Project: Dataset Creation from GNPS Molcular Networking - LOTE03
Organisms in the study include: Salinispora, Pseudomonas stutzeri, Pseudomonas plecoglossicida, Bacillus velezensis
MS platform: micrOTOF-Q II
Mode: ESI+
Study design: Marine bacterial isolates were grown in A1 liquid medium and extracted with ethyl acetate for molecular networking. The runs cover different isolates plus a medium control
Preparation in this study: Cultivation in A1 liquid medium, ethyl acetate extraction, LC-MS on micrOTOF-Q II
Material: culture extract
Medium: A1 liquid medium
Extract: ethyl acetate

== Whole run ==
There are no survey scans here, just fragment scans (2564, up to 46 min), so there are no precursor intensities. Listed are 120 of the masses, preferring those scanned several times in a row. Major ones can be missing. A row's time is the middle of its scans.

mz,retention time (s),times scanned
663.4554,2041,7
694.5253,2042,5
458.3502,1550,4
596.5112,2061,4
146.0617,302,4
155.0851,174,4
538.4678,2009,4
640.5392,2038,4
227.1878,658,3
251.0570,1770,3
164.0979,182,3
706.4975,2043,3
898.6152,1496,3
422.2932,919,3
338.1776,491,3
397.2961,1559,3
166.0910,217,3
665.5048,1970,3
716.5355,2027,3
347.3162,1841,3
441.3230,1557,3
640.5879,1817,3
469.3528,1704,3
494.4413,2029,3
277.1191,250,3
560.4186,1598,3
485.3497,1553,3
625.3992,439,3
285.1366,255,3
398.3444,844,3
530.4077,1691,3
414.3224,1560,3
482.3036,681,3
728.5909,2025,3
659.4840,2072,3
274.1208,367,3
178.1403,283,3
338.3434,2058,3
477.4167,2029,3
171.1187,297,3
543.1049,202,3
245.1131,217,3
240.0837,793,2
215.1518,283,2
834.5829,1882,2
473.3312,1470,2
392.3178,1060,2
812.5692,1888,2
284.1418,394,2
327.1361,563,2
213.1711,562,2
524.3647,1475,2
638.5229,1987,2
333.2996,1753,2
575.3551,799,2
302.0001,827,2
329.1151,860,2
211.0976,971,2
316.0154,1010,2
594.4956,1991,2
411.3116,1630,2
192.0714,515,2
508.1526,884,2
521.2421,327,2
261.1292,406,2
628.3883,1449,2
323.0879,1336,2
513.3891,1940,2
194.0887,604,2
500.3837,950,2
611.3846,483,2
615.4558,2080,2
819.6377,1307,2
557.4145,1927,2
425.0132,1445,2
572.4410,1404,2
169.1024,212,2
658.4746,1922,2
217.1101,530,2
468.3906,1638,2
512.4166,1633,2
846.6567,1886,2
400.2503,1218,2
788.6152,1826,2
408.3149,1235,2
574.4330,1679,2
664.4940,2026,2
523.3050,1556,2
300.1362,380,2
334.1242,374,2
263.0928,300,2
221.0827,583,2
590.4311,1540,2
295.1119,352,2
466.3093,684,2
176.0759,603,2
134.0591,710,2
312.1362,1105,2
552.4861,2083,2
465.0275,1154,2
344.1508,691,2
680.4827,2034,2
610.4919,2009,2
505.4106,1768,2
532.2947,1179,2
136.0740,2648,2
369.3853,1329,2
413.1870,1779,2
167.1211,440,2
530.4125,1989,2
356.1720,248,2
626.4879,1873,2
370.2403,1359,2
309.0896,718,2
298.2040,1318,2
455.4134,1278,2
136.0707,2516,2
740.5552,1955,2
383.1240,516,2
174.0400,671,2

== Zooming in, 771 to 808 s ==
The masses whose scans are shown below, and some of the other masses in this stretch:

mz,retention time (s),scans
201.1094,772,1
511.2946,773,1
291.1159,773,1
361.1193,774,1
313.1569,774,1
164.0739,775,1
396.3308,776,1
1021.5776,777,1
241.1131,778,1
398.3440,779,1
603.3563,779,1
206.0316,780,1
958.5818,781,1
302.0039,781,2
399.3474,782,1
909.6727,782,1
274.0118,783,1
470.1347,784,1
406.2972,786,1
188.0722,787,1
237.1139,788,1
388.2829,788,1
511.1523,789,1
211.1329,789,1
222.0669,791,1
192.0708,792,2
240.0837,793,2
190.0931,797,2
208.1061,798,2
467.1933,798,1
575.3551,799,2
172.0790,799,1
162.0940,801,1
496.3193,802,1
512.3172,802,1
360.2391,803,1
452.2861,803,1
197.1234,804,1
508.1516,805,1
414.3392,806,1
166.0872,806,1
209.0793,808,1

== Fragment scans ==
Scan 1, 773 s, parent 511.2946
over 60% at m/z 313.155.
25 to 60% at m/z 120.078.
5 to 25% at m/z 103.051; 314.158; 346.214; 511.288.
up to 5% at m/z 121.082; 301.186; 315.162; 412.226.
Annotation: Likely formula C28H38N4O5 ([M+H]+, ion C28H39N4O5+). Confidence 0.97. Class: Polypeptides.
Possible structures for C28H38N4O5 [M+H]+ (probability):
  CC(C)C(N)C(=O)NC(C(=O)NC(Cc1ccccc1)C(=O)NC(Cc1ccccc1)C(=O)O)C(C)C (in silico): 18%
  something else: 82%
Assigned peaks:
  511.288 = precursor
  412.226 = C23H30N3O4+ loss of C5H9NO
  313.155 = C18H21N2O3+
  103.051 = C3H7N2O2+

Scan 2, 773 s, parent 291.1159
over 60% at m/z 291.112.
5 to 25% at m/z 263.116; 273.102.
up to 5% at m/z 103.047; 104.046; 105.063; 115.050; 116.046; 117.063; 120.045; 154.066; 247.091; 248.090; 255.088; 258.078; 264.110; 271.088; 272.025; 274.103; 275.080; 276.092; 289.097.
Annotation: Tentative formulas, best first: C18H15N2O2+, score 0.32. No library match.

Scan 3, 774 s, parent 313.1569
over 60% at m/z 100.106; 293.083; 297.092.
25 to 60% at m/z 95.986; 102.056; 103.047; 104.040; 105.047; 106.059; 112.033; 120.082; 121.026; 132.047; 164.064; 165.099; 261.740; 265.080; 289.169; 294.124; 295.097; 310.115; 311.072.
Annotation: Low-mass fragments fit 120.082 C8H10N+, 102.056 C4H8NO2+. No confident formula. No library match.

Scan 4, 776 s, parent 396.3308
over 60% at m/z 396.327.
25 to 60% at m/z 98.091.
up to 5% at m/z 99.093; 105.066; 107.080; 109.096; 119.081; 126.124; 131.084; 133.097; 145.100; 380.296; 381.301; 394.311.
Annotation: Ion formula probably C27H42NO+. A better scan would help confirm this.

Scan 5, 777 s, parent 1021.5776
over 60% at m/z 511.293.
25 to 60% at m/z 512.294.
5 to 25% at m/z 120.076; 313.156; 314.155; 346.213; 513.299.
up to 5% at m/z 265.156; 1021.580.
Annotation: Appears at about the same time as scan 1, and the two masses fit one molecule, C28H38N4O5, as [M+H]+ there and [2M+H]+ here. So this ion is probably C56H77N8O10+.
Assigned peaks:
  1021.580 = precursor
  346.213 = C19H28N3O3+
  265.156 = C14H21N2O3+
  120.076 = C3H10N3O2+

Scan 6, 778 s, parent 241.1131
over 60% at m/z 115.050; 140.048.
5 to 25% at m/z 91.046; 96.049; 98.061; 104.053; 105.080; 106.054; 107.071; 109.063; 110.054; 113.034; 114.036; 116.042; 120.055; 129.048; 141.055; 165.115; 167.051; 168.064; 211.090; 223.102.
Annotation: Losses from the precursor: H2O to 223.102. Low-mass fragments fit 98.061 C5H8NO+. No confident formula. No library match.

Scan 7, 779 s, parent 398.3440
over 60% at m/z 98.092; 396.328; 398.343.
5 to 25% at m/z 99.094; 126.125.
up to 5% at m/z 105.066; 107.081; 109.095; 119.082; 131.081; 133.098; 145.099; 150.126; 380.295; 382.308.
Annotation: The ion is C27H44NO+.

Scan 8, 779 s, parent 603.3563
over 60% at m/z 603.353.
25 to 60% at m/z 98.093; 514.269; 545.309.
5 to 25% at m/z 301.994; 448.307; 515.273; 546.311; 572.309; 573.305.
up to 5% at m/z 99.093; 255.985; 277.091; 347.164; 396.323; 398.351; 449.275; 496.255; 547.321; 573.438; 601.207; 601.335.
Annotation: Losses from the precursor: CH5N to 572.309. Low-mass fragments fit 99.093 C5H11N2+. No confident formula. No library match.

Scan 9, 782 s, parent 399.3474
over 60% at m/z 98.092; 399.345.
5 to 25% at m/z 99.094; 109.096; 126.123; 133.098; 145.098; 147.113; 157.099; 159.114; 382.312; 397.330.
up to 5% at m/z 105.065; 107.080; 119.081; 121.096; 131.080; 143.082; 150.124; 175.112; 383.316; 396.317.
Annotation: Low-mass fragments fit 131.080 C5H11N2O2+, 121.096 C4H13N2O2+, 107.080 C3H11N2O2+, 105.065 C3H9N2O2+. No confident formula. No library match.

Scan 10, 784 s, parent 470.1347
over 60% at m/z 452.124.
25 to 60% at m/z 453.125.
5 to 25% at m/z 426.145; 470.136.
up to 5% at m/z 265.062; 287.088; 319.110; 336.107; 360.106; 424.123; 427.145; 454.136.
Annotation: Losses from the precursor: H2O to 452.124, CO2 to 426.145. No confident formula. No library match.

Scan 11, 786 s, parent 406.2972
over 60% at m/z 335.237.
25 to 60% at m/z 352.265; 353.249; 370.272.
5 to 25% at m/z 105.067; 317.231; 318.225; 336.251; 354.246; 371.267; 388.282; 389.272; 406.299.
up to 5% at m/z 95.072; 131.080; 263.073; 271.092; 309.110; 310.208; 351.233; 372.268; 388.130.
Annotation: Ion formula probably C24H40NO4+. Confidence 0.59.
Possible structures for C24H39NO4 [M+H]+ (probability):
  CC(CCC(N)=O)C1CCC2C3C(=O)CC4CC(O)CCC4(C)C3CC(O)C12C (in silico): 18%
  something else: 82%
Assigned peaks:
  406.299 = precursor
  389.272 = C24H37O4+ loss of NH3
  388.282 = C24H38NO3+ loss of H2O
  370.272 = C24H36NO2+ loss of 2 H2O
  354.246 = C23H32NO2+
  353.249 = C24H33O2+ loss of 2 H2O + NH3
  352.265 = C24H34NO+ loss of 3 H2O
  336.251 = C20H34NO3+ loss of C4H6O
  335.237 = C24H31O+
  318.225 = C23H28N+

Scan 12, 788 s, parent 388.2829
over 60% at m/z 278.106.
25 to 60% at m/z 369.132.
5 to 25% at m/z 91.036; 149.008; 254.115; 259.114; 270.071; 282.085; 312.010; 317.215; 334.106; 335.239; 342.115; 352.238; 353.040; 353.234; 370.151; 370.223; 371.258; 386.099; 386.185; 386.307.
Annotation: Ion formula probably C24H38NO3+. A better scan would help confirm this. Some main peaks are unassigned, so the spectrum may be mixed.

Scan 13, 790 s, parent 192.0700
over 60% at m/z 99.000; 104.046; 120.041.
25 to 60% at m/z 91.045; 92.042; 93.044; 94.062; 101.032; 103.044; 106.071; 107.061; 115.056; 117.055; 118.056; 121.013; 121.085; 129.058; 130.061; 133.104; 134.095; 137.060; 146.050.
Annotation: Low-mass fragments fit 117.055 C5H9O3+. No confident formula. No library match.

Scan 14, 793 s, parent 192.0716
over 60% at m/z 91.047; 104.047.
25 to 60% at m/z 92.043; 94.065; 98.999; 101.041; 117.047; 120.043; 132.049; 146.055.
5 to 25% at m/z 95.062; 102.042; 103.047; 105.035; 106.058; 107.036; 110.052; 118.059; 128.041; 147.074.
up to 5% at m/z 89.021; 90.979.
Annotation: Losses from the precursor: C2H4O2 to 132.049. No confident formula. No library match.

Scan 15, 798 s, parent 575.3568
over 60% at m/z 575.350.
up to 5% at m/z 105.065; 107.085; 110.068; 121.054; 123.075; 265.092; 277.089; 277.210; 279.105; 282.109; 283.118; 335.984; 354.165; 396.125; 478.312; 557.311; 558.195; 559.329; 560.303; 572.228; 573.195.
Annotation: Low-mass fragments fit 105.065 C3H9N2O2+. No confident formula. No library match.

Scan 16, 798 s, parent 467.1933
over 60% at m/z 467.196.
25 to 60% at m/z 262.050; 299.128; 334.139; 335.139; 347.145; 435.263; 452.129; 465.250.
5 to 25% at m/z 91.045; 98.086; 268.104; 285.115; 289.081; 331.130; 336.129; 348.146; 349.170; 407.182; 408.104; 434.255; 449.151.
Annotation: No confident formula. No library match.

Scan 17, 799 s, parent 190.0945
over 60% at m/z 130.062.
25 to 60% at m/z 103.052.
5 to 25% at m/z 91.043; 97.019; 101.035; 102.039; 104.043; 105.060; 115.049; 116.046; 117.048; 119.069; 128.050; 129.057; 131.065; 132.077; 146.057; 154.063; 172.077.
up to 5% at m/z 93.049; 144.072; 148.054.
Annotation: Low-mass fragments fit 119.069 C5H11O3+, 115.049 C4H7N2O2+. No confident formula. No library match.

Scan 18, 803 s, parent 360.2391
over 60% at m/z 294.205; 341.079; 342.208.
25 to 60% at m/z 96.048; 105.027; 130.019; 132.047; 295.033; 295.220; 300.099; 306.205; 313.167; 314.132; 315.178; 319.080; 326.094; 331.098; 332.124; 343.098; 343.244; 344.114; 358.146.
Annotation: Losses from the precursor: C2H7N to 315.178, 3 H2O to 306.205. No confident formula. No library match.

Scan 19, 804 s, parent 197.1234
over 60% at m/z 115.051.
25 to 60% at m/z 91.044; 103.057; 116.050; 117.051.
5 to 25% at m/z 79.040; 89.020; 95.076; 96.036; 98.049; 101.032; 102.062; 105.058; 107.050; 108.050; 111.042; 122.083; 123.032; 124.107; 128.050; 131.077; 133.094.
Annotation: No confident formula. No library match.

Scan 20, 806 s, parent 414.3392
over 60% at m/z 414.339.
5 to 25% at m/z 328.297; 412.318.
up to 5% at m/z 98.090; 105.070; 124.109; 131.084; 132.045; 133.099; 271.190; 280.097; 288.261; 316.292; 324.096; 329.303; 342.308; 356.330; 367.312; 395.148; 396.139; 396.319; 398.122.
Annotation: Ion formula probably C27H44NO2+.

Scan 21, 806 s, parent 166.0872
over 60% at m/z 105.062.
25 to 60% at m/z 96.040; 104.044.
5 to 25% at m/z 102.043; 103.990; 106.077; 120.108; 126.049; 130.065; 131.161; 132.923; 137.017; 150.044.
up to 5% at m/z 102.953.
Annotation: Likely formula C9H11NO2 ([M+H]+, ion C9H12NO2+). Some main peaks are unassigned, so the spectrum may be mixed.

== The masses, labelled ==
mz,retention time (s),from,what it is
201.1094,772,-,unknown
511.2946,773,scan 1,probably C28H38N4O5 [M+H]+
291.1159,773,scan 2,unknown
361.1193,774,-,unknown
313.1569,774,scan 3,unknown
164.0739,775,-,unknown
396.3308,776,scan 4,tentatively C27H42NO+
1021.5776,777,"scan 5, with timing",probably [2M+H]+ of the molecule that gives 511.2946 (C28H38N4O5)
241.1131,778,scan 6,unknown
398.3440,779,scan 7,probably C27H44NO+
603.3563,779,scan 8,unknown
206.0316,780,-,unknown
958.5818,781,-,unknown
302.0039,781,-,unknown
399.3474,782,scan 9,unknown
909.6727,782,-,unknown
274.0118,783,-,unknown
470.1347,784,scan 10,unknown
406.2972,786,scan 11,tentatively C24H40NO4+
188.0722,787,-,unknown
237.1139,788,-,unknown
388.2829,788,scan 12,tentatively C24H38NO3+ (the spectrum may be mixed)
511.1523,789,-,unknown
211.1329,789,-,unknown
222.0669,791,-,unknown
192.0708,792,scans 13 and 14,unknown
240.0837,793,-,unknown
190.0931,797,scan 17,unknown
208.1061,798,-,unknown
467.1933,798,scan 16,unknown
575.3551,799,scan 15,unknown
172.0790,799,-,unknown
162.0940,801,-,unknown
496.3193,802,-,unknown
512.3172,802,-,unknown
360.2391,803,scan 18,unknown
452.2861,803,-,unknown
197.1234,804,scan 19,unknown
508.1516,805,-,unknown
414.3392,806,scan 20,tentatively C27H44NO2+
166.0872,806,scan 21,probably C9H11NO2 [M+H]+ (the spectrum may be mixed)
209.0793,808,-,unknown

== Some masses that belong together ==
- At 773 s, 2 masses probably come from one molecule, C28H38N4O5: 511.2946 [M+H]+ and 1021.5776 [2M+H]+.